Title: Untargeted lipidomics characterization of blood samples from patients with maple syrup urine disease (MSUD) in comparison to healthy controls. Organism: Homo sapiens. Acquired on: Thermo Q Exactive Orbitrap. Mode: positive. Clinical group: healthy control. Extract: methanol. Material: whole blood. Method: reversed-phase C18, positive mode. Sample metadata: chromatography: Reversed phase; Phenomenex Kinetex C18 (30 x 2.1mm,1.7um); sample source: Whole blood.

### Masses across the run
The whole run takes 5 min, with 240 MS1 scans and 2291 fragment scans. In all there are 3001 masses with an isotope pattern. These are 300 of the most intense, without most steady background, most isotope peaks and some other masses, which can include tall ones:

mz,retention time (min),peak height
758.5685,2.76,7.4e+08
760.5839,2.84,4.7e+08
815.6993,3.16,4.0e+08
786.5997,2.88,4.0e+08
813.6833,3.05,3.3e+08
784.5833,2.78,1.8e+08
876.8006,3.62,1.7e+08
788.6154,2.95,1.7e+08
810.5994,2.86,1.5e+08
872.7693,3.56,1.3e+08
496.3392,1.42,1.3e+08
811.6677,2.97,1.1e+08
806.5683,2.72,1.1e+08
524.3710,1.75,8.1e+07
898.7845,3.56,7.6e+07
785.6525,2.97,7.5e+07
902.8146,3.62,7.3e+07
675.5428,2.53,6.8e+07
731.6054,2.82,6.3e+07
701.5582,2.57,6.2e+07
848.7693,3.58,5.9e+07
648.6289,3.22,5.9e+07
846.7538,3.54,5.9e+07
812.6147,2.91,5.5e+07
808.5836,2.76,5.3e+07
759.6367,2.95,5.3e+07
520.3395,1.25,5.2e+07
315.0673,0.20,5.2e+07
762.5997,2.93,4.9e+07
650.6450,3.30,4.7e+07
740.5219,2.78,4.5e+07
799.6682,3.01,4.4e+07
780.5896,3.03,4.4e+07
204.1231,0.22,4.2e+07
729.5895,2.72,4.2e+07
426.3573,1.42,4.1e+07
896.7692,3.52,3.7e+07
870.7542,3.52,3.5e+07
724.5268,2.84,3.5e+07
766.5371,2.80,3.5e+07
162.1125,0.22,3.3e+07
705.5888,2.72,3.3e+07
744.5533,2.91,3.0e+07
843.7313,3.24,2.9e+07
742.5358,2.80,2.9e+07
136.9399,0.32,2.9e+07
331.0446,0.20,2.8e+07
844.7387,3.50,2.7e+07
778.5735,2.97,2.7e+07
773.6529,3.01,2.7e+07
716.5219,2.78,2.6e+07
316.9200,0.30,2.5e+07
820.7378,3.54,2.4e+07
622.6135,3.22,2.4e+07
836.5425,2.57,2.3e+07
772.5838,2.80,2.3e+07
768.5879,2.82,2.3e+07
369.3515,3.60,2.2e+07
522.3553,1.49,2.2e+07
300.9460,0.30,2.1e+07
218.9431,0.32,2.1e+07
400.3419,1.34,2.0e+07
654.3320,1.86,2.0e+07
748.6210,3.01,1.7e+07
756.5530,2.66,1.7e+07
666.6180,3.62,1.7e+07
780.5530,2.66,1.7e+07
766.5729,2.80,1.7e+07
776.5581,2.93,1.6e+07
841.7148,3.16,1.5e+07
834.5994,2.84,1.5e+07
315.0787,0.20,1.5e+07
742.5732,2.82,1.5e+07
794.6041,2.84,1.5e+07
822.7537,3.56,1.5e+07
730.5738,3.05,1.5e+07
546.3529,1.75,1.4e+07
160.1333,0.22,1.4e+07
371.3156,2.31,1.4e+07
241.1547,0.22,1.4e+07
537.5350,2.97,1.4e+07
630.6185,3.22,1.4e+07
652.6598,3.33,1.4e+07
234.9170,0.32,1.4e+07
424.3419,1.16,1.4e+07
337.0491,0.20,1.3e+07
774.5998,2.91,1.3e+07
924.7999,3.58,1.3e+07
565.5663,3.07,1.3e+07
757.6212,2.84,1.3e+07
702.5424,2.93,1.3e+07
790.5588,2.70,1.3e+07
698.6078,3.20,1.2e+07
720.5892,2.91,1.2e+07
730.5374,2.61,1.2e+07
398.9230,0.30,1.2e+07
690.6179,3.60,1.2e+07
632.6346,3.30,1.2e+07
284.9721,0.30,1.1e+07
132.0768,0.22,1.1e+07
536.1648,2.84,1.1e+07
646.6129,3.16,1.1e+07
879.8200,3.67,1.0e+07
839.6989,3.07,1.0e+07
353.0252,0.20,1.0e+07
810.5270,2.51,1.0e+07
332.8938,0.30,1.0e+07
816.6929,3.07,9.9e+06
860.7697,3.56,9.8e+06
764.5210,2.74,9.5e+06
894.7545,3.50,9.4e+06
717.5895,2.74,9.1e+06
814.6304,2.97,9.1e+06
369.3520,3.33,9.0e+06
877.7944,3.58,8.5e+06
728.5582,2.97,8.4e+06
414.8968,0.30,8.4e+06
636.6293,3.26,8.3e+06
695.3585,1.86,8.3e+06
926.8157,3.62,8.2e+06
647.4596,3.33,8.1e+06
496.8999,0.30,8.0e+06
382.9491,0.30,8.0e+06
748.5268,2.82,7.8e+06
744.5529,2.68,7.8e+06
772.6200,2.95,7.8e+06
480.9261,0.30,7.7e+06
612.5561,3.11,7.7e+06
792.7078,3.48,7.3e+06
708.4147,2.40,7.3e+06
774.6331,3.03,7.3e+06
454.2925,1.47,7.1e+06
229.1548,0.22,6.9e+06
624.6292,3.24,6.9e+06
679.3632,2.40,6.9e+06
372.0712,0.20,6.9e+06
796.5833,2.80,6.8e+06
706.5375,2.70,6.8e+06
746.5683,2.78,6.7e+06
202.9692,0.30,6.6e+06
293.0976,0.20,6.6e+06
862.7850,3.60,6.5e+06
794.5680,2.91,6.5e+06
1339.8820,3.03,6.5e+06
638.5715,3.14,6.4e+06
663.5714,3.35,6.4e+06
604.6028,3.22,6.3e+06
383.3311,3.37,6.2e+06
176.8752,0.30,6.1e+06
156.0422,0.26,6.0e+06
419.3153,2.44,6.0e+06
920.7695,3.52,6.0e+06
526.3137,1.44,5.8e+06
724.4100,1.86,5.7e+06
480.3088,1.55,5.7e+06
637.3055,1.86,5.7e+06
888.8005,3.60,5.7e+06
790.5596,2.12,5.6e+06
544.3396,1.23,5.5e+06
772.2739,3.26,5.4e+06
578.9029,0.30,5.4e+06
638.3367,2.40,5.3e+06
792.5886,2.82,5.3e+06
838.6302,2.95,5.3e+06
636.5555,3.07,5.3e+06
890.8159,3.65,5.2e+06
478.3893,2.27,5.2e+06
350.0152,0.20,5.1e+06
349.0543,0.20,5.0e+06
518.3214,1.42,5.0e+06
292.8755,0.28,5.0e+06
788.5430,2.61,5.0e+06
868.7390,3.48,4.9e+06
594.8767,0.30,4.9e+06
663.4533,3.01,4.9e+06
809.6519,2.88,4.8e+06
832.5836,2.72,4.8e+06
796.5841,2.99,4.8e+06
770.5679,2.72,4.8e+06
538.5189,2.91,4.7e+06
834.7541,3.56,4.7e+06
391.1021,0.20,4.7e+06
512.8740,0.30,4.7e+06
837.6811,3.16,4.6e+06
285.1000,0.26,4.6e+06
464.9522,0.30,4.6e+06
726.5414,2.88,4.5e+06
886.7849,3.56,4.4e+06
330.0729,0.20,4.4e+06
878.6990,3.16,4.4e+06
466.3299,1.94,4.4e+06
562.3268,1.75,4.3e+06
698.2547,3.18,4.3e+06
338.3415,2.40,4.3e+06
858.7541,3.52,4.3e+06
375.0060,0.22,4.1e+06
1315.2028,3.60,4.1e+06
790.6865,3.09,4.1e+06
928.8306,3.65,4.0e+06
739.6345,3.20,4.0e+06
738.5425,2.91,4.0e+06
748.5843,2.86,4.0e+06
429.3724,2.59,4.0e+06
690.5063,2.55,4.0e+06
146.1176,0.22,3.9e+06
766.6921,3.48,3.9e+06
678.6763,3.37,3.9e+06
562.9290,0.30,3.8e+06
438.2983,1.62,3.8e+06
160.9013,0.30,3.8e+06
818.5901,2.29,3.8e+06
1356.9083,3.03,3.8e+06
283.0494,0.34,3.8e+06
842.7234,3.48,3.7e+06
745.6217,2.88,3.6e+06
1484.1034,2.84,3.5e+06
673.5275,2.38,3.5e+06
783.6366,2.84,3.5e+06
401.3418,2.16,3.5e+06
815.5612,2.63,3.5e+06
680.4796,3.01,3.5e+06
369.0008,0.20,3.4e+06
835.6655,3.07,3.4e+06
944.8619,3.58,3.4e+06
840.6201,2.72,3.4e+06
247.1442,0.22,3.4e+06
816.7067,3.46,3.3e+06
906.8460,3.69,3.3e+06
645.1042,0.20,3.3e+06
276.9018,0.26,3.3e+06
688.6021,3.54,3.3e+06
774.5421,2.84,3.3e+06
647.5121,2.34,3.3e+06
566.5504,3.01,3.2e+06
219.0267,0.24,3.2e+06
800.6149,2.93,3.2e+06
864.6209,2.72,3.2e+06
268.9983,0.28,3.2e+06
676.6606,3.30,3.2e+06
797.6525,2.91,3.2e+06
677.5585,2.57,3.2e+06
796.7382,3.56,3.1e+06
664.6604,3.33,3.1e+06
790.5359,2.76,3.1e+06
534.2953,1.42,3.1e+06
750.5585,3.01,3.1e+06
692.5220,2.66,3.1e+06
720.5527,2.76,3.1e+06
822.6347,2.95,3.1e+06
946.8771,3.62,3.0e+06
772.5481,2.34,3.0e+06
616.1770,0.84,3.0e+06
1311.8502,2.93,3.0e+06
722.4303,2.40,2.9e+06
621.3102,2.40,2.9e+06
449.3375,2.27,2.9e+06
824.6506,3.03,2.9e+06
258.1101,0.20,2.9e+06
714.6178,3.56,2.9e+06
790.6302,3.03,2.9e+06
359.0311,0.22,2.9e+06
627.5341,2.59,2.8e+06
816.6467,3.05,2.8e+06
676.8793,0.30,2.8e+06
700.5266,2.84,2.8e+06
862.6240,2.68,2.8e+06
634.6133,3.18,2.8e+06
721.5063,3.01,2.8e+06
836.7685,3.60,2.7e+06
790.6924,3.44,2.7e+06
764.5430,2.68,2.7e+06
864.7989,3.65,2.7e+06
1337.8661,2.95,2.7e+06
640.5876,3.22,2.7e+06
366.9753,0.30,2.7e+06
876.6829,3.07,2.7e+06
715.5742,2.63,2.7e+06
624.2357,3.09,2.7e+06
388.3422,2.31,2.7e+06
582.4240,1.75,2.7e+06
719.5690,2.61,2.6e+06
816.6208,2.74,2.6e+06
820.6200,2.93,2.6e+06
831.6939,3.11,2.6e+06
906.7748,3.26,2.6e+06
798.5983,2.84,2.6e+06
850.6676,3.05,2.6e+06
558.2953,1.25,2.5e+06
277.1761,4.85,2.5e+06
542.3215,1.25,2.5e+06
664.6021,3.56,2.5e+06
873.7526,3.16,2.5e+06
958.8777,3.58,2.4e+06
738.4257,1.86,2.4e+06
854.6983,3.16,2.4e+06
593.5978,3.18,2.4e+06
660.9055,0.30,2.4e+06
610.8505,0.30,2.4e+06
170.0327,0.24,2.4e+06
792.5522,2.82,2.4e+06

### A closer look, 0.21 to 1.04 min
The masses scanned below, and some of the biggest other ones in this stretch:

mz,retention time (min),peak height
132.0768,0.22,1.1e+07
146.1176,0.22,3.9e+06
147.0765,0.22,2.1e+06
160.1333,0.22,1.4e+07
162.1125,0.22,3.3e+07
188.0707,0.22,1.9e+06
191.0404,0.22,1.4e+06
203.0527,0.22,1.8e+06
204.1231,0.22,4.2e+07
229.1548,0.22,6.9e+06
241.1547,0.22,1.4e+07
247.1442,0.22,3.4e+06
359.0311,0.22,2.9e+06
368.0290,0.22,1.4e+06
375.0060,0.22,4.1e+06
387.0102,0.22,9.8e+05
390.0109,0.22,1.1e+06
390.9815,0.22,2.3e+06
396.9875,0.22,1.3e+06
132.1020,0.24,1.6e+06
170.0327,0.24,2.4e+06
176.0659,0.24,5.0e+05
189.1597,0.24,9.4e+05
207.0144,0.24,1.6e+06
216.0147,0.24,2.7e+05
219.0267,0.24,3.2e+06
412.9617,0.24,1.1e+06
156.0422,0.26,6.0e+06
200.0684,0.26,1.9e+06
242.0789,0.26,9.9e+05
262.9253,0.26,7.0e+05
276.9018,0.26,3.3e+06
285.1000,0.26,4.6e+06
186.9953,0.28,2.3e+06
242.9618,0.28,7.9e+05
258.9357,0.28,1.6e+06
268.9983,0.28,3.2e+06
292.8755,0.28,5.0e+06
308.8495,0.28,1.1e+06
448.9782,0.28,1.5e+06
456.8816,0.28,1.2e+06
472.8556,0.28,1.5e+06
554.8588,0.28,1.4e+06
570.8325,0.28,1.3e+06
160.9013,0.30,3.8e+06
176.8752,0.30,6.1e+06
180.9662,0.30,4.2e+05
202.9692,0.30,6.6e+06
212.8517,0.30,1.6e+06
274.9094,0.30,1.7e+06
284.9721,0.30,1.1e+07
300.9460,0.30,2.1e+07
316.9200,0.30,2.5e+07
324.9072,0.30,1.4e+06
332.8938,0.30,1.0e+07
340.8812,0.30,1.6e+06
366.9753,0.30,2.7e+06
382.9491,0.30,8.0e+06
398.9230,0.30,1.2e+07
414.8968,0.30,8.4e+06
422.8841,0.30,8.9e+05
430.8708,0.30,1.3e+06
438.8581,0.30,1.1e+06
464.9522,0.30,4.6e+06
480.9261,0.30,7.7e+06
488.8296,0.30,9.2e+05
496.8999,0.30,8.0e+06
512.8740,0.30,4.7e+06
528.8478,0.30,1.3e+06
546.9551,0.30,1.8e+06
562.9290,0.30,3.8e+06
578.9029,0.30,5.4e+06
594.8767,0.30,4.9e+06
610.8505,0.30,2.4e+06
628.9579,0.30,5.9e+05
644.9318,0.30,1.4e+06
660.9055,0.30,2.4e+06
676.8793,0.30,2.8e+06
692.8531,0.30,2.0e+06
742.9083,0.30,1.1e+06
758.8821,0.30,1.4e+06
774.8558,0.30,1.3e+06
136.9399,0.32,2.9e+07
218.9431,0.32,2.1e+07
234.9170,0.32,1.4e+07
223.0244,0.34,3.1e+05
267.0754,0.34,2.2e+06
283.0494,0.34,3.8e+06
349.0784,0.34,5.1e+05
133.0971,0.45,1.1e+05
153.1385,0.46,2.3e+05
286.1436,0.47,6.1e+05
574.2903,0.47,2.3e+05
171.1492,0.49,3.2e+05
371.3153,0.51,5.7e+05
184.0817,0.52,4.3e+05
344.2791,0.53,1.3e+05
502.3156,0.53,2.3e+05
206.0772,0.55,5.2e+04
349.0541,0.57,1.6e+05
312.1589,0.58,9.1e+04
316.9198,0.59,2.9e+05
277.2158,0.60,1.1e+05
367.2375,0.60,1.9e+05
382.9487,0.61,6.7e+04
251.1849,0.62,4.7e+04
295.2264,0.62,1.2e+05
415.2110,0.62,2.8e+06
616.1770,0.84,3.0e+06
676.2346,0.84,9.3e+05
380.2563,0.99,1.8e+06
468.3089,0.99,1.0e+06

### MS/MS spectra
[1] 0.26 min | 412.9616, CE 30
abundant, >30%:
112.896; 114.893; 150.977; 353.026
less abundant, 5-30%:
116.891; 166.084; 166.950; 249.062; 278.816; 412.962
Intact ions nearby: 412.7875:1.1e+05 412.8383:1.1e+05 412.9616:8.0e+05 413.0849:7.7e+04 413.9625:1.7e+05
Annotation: Reads as inorganic or metal-containing ion. (p = 0.80)

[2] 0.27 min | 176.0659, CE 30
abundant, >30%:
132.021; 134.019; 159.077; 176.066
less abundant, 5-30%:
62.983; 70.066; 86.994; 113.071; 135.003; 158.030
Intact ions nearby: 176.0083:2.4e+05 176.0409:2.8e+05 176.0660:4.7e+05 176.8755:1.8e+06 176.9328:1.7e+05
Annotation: Neutral losses: C3H6 to 134.019. Formula: undetermined. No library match. The spectrum may be mixed.

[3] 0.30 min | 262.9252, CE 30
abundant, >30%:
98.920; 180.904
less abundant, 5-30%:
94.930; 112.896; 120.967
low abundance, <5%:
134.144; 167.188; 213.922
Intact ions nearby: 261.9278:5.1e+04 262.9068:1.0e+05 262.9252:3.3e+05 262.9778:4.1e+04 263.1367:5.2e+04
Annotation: Reads as inorganic or metal-containing ion. (p = 0.80)

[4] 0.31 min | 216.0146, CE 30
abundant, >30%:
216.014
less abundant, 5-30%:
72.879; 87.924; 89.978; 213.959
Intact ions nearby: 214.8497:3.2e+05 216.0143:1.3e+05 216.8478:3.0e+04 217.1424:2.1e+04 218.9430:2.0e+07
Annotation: Reads as inorganic or metal-containing ion. (p = 0.65)

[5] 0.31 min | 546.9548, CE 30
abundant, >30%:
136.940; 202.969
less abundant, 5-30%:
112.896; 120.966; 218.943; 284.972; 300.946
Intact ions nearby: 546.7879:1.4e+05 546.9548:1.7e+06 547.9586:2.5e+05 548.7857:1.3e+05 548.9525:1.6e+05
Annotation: Reads as inorganic or metal-containing ion. (p = 0.80)

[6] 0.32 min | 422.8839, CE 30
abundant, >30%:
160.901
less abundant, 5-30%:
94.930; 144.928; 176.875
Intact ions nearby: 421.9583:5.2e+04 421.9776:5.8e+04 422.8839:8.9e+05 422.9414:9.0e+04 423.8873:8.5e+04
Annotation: Reads as inorganic or metal-containing ion. (p = 0.65)

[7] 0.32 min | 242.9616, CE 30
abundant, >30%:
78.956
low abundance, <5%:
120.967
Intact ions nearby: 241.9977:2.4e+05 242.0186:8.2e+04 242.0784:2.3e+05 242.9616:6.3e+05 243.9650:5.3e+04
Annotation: Reads as salt cluster ion (C4H7O5Na3K+). (p = 0.97)

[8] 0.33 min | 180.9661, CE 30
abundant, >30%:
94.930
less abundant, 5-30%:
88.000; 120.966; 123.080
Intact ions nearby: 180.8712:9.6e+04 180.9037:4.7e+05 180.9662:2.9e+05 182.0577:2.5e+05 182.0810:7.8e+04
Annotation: Reads as inorganic or metal-containing ion. (p = 0.65) The spectrum may be mixed.

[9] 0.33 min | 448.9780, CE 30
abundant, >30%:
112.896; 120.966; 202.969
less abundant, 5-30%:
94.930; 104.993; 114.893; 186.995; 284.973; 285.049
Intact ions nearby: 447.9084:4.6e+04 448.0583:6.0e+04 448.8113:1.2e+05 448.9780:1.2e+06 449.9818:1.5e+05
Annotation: Reads as inorganic or metal-containing ion. (p = 0.80)

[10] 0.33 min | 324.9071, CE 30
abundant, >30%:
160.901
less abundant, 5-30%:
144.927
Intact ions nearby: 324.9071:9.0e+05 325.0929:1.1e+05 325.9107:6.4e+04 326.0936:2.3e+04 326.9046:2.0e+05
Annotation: Reads as inorganic or metal-containing ion. (p = 0.65)

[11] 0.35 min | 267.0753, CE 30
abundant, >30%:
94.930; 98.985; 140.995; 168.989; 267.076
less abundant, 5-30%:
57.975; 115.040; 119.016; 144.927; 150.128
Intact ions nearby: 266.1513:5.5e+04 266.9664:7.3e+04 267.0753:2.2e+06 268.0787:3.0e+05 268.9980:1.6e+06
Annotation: Formula: undetermined. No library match.

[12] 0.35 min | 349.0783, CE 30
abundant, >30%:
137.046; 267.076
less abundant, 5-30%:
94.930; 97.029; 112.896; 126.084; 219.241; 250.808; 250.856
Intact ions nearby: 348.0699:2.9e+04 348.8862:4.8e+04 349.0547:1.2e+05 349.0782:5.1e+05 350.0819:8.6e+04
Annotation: Formula candidates: C14H13N4O7+ 0.38. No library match.

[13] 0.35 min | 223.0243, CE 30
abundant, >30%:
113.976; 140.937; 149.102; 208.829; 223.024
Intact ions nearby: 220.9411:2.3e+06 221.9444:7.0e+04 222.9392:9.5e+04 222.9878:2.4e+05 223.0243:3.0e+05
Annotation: Reads as inorganic or metal-containing ion. (p = 0.65) The spectrum may be mixed.

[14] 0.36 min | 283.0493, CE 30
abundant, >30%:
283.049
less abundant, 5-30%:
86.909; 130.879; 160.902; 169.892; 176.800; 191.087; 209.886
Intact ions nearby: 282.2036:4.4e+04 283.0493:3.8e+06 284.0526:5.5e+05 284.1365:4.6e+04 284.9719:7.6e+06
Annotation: Reads as inorganic or metal-containing ion. (p = 0.65)

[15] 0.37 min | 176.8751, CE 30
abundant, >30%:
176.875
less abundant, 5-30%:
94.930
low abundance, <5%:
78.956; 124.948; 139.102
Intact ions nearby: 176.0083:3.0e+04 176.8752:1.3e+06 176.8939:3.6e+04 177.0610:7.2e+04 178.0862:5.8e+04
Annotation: Reads as inorganic or metal-containing ion. (p = 0.65)

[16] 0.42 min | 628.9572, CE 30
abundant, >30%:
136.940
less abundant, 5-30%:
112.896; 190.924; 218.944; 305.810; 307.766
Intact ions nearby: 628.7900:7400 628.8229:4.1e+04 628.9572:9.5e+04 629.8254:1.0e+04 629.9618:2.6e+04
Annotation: Reads as inorganic or metal-containing ion. (p = 0.65)

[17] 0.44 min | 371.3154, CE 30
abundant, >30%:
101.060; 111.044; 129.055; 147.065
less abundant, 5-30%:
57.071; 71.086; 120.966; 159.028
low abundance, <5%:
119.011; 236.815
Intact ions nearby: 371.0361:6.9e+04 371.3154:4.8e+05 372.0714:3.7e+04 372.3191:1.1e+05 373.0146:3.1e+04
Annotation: [M+H]+, C22H42O4, CCCCC(CC)COC(=O)CCCCC(=O)OCC(CC)CCCC, Di(2-ethylhexyl) adipate [level 2]. Compound class: Lipids and lipid-like molecules / Fatty Acyls.
Peak formulas, by exact mass: m/z 129.055 C6H9O3+; m/z 111.044 C6H7O2+; m/z 101.060 C5H9O2+; m/z 71.086 C5H11+; m/z 57.071 C4H9+ (piece *CCCC)

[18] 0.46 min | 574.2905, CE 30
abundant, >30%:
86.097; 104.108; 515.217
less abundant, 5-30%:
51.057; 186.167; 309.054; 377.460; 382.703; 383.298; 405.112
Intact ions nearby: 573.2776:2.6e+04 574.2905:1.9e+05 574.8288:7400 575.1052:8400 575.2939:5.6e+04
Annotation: Tentatively the lipid LPC 18:2;O (C26H50NO8P, [M+K]+). This ion alone may not settle the call. (p = 0.75).
Peak formulas, by exact mass: m/z 405.112 C15H27KO8P+; m/z 104.108 C5H14NO+; m/z 86.097 C5H12N+

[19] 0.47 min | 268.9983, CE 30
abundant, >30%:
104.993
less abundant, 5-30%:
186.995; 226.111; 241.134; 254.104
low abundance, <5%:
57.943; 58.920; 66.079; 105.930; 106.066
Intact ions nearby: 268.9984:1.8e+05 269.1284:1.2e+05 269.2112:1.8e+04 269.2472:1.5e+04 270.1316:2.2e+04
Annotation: Reads as salt cluster ion (C6H9O6Na4+). A better scan would help confirm this. (p = 0.95) The spectrum may be mixed.

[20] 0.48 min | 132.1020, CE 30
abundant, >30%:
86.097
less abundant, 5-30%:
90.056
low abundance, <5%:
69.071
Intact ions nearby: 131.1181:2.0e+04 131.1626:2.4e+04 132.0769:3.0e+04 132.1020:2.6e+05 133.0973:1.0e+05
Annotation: Tentatively Leucine, CC(C)CC(N)C(=O)O or a related isomer (C6H13NO2, [M+H]+). (p = 0.55). Likely class: Carboxylic acids and derivatives.
Peak formulas, by exact mass: m/z 90.056 C3H8NO2+ loss of C3H6; m/z 86.097 C5H12N+ loss of CH2O2; m/z 69.071 C5H9+ loss of CH5NO2

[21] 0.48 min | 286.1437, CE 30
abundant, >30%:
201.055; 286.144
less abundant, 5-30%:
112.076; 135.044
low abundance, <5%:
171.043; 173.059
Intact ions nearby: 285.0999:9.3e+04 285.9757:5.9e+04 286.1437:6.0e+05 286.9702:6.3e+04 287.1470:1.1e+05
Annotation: Putatively Piperine (C17H19NO3, [M+H]+): O=C(C=CC=Cc1ccc2c(c1)OCO2)N1CCCCC1. Class: Alkaloids and derivatives.
Peak formulas, by exact mass: m/z 286.144 C17H20NO3+ precursor; m/z 135.044 C8H7O2+; m/z 112.076 C6H10NO+ (piece *C(=O)N1CCCCC1)

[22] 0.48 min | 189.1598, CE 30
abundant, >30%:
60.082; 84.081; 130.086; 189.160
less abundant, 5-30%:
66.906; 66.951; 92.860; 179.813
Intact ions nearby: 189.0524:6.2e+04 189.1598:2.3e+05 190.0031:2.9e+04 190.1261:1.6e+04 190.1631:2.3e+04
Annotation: The ion is C9H21N2O2+. (p = 1.00). Likely class: Carboxylic acids and derivatives.
Peak formulas, by exact mass: m/z 189.160 C9H21N2O2+ precursor; m/z 130.086 C6H12NO2+ loss of C3H9N; m/z 84.081 C5H10N+; m/z 60.082 C3H10N+

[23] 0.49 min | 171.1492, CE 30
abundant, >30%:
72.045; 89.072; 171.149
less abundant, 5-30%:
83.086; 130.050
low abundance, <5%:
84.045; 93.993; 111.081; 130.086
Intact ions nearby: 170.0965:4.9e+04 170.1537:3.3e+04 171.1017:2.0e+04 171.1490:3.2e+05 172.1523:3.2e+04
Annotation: Tentatively 3-Cyclohexyl-1,1-dimethylurea, CN(C)C(=O)NC1CCCCC1 or a related isomer (C9H18N2O, [M+H]+). (p = 0.57).
Peak formulas, by exact mass: m/z 171.149 C9H19N2O+ precursor; m/z 111.081 C7H11O+ loss of C2H8N2; m/z 89.072 C3H9N2O+ loss of C6H10; m/z 84.045 C4H6NO+ loss of C5H13N; m/z 83.086 C6H11+ loss of C3H8N2O; m/z 72.045 C3H6NO+ loss of C6H13N
Structure candidates for C9H18N2O [M+H]+, most likely first: 3-Cyclohexyl-1,1-dimethylurea, CN(C)C(=O)NC1CCCCC1 (0.44); none of these (0.56)

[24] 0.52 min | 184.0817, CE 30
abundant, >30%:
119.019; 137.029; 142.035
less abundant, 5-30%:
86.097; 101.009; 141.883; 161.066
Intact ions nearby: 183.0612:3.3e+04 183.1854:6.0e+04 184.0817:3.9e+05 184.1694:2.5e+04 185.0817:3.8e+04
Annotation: Reads as magnesium adduct ion (MgC7H14NO3+). (p = 0.67)

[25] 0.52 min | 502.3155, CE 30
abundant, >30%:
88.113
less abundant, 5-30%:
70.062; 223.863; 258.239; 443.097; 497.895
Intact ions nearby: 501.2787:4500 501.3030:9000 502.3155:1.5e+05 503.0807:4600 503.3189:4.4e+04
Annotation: Formula candidates: C29H44NO6+ 0.18. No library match.

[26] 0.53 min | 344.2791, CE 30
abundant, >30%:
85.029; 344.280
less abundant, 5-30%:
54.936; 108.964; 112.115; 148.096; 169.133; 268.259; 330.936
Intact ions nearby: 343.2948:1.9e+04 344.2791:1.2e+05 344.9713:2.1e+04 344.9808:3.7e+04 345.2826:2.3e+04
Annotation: Best ion formula, uncertain: C19H38NO4+. (p = 0.82). Likely class: Fatty Acyls.
Peak formulas, by exact mass: m/z 344.280 C19H38NO4+ precursor; m/z 85.029 C4H5O2+

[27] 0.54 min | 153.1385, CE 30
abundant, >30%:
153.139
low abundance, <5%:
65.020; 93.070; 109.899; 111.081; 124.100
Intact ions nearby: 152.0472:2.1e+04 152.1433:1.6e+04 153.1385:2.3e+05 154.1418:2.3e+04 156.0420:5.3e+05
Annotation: The ion is C9H17N2+.

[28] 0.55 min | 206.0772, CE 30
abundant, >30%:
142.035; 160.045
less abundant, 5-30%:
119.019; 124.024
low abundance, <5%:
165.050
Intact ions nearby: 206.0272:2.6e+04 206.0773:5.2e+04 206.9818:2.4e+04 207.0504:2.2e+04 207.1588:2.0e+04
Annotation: Reads as magnesium adduct ion (MgC8H12N3O2+). (p = 0.76)

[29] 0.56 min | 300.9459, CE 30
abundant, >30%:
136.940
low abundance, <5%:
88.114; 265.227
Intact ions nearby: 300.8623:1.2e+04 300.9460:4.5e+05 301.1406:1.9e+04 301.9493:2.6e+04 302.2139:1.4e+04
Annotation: Reads as inorganic or metal-containing ion. (p = 0.65)

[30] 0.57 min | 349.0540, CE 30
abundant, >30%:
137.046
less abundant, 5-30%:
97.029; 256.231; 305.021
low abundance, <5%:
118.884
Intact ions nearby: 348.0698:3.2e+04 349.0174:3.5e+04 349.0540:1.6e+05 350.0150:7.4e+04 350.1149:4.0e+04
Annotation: Likely Inosine-5'-monophosphate, O=c1nc[nH]c2c1ncn2C1OC(COP(=O)(O)O)C(O)C1O (C10H13N4O8P, [M+H]+). (p = 0.88). Likely class: Purine nucleotides.
Peak formulas, by exact mass: m/z 97.029 C5H5O2+
Structure candidates for C10H13N4O8P [M+H]+, most likely first: Inosine-5'-monophosphate, O=c1nc[nH]c2c1ncn2C1OC(COP(=O)(O)O)C(O)C1O (0.88); none of these (0.12)

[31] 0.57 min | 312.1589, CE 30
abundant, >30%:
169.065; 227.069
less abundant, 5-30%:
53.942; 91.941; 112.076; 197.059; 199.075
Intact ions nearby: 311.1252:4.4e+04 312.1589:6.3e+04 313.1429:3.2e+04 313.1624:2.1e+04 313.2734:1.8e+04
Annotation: The ion is C19H22NO3+. A better scan would help confirm this.

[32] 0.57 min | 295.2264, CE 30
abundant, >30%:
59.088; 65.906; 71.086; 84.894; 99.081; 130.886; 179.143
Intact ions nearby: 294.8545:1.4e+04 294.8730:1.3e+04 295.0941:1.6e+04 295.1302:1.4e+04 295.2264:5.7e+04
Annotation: The ion is C18H31O3+. A better scan would help confirm this. The spectrum may be mixed.

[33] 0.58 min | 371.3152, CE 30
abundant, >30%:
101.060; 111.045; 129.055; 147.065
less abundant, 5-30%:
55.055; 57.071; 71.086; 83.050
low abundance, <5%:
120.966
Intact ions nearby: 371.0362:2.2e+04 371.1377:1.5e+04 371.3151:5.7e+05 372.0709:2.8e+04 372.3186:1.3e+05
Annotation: [M+H]+ of Di(2-ethylhexyl) adipate (C22H42O4); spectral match. CCCCC(CC)COC(=O)CCCCC(=O)OCC(CC)CCCC. Compound class: Lipids and lipid-like molecules / Fatty Acyls.
Peak formulas, by exact mass: m/z 129.055 C6H9O3+; m/z 111.045 C6H7O2+; m/z 101.060 C5H9O2+; m/z 83.050 C5H7O+; m/z 71.086 C5H11+; m/z 57.071 C4H9+ (piece *CCCC); m/z 55.055 C4H7+

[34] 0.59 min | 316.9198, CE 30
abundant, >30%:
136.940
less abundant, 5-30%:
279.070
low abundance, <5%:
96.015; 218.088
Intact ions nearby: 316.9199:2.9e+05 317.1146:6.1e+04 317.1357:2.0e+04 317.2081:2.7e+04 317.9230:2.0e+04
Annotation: Reads as salt cluster ion (C4H9O8PNaK2+). A better scan would help confirm this. (p = 0.93)

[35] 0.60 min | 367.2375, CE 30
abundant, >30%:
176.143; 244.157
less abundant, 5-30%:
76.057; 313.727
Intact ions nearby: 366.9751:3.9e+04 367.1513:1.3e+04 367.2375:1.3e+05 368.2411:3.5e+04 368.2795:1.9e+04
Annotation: Best ion formula, uncertain: C23H31N2O2+. A better scan would help confirm this.

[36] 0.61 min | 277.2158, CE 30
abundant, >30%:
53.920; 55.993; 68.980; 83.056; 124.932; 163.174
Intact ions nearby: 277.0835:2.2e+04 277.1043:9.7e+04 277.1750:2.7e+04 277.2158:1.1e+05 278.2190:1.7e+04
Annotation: Best ion formula, uncertain: C18H29O2+. A better scan would help confirm this. Much of the strong signal is not assigned to this ion. The spectrum may be mixed.

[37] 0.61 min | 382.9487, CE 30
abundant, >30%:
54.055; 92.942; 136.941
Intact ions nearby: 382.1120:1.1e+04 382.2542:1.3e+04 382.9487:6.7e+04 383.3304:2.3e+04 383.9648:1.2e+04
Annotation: Reads as inorganic or metal-containing ion. A better scan would help confirm this. (p = 0.78)

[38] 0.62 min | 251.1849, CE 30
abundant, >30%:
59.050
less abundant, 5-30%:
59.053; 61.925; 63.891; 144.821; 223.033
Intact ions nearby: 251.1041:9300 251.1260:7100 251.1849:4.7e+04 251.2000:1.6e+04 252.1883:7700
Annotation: Tentatively Tetrapropylene glycol, CC(O)COC(C)COC(C)COC(C)CO (C12H26O5, [M+H]+). (p = 0.63) Likely class: Organooxygen compounds. A better scan would help confirm this. The spectrum may be mixed.
Peak formulas, by exact mass: m/z 59.050 C3H7O+
Structure candidates for C12H26O5 [M+H]+, most likely first: Tetrapropylene glycol, CC(O)COC(C)COC(C)COC(C)CO (0.63); CC(O)COC(C)COCC(C)OCC(C)O (0.03); none of these (0.34)

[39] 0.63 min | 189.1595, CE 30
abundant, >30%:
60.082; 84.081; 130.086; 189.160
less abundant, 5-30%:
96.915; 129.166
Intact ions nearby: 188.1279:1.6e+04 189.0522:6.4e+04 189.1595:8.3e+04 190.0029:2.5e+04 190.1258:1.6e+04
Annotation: The ion is C9H21N2O2+. (p = 1.00). Likely class: Carboxylic acids and derivatives.
Peak formulas, by exact mass: m/z 189.160 C9H21N2O2+ precursor; m/z 130.086 C6H12NO2+ loss of C3H9N; m/z 84.081 C5H10N+; m/z 60.082 C3H10N+

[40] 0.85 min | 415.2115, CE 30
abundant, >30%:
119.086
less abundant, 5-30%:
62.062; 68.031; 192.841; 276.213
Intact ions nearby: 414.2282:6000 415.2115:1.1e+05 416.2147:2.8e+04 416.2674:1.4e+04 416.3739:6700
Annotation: The ion is C24H31O6+. (p = 0.92).
Peak formulas, by exact mass: m/z 119.086 C9H11+

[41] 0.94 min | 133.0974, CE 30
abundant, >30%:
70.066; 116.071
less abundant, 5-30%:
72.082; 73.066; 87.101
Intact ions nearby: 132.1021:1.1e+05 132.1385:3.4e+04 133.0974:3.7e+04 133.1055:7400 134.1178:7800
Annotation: C5H13N2O2+; most likely C5H12N2O2 as [M+H]+. No structure assigned. (p = 0.86). Likely class: Carboxylic acids and derivatives.
Peak formulas, by exact mass: m/z 116.071 C5H10NO2+ loss of NH3; m/z 73.066 C4H9O+ loss of CH4N2O; m/z 72.082 C4H10N+ loss of CH3NO2; m/z 70.066 C4H8N+ loss of CH5NO2

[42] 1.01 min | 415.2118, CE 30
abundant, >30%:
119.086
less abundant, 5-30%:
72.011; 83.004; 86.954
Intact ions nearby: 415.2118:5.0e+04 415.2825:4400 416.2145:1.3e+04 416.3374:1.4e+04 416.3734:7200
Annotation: The ion is C24H31O6+. (p = 0.92).
Peak formulas, by exact mass: m/z 119.086 C9H11+

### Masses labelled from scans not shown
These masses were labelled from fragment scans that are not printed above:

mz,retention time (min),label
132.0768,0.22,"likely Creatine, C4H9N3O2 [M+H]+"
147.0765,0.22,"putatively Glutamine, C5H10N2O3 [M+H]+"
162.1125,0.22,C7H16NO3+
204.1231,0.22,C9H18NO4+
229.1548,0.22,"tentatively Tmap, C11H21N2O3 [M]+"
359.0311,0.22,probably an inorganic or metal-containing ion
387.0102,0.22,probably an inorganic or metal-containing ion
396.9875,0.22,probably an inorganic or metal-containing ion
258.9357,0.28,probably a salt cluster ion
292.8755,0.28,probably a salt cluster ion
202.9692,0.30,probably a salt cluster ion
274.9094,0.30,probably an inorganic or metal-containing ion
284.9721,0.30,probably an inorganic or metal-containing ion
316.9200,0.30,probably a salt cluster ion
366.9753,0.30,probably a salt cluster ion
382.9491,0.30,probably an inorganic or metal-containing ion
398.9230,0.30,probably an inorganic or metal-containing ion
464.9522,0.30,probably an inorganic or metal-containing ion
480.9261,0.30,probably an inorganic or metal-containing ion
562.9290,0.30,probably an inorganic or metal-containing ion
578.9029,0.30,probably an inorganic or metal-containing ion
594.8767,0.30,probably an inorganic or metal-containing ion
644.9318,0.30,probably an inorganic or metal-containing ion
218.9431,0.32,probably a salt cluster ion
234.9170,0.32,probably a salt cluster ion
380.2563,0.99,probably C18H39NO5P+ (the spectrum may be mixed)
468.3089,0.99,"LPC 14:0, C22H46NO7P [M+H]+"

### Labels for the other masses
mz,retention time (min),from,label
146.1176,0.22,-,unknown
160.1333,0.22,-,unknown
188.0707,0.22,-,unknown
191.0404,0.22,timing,probably [M+2Na-H]+ of the molecule that gives 147.0765 (putatively Glutamine)
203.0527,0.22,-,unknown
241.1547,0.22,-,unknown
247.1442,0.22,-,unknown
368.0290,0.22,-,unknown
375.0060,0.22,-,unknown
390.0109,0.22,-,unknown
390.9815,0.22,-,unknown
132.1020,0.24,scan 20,"tentatively Leucine or an isomer, C6H13NO2 [M+H]+"
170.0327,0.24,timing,probably [M+K]+ of the molecule that gives 132.0768 (likely Creatine)
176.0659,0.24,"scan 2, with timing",probably [M+2Na-H]+ of the molecule that gives 132.1020 (tentatively Leucine or an isomer)
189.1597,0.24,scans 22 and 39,C9H21N2O2+
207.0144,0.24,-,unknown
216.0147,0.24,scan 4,probably an inorganic or metal-containing ion
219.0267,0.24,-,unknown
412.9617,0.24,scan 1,probably an inorganic or metal-containing ion
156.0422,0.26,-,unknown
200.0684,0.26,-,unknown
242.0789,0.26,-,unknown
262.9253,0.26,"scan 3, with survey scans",probably an isotope peak of 260.9280
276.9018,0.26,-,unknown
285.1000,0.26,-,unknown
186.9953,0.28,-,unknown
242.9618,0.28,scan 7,probably a salt cluster ion
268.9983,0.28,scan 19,probably a salt cluster ion
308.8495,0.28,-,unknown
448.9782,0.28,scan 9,probably an inorganic or metal-containing ion
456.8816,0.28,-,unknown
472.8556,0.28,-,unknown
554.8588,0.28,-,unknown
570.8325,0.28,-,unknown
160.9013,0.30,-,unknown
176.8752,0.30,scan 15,probably an inorganic or metal-containing ion
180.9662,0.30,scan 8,probably an inorganic or metal-containing ion
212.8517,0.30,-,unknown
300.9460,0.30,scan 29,probably an inorganic or metal-containing ion
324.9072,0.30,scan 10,probably an inorganic or metal-containing ion
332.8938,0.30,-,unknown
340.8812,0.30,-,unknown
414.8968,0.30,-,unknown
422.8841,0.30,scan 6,probably an inorganic or metal-containing ion
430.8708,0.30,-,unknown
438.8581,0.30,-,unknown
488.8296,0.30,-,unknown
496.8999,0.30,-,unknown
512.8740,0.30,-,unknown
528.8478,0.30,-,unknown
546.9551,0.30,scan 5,probably an inorganic or metal-containing ion
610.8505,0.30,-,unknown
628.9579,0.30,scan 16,probably an inorganic or metal-containing ion
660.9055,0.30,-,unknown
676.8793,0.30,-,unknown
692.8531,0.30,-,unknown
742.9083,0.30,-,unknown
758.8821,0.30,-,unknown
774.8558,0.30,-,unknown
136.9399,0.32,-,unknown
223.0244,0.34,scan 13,probably an inorganic or metal-containing ion
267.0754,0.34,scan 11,unknown
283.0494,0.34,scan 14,probably an inorganic or metal-containing ion
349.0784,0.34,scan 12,unknown
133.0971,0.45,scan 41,probably C5H12N2O2 [M+H]+
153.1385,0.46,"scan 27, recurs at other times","probably C9H17N2+ (perhaps background, or a peak's tail)"
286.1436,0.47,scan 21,"putatively Piperine, C17H19NO3 [M+H]+"
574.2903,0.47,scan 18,"tentatively LPC 18:2;O, C26H50NO8P [M+K]+"
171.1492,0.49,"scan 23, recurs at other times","tentatively 3-Cyclohexyl-1,1-dimethylurea or an isomer, C9H18N2O [M+H]+ (perhaps background, or a peak's tail)"
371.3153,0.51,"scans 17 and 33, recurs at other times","putatively Di(2-ethylhexyl) adipate, C22H42O4 [M+H]+, usually a lab contaminant (perhaps background, or a peak's tail)"
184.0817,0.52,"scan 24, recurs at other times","probably a magnesium adduct ion (perhaps background, or a peak's tail)"
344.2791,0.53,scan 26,tentatively C19H38NO4+
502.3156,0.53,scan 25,unknown
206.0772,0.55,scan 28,probably a magnesium adduct ion
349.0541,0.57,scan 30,"likely Inosine-5'-monophosphate, C10H13N4O8P [M+H]+"
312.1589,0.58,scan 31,probably C19H22NO3+
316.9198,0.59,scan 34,probably a salt cluster ion
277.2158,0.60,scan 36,tentatively C18H29O2+ (the spectrum may be mixed)
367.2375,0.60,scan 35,tentatively C23H31N2O2+
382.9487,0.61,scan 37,probably an inorganic or metal-containing ion
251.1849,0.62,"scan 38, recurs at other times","tentatively Tetrapropylene glycol, C12H26O5 [M+H]+ (the spectrum may be mixed), usually a lab contaminant (perhaps background, or a peak's tail)"
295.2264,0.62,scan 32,probably C18H31O3+ (the spectrum may be mixed)
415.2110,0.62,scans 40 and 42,C24H31O6+
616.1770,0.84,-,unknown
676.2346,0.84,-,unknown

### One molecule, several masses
- At 0.22 min, 2 masses probably come from one molecule, likely Creatine (C4H9N3O2): 132.0768 [M+H]+ and 170.0327 [M+K]+.
- At 0.22 min, 2 masses probably come from one molecule, putatively Glutamine (C5H10N2O3): 147.0765 [M+H]+ and 191.0404 [M+2Na-H]+.
- At 0.24 min, 2 masses probably come from one molecule, tentatively Leucine or an isomer (C6H13NO2): 132.1020 [M+H]+ and 176.0659 [M+2Na-H]+.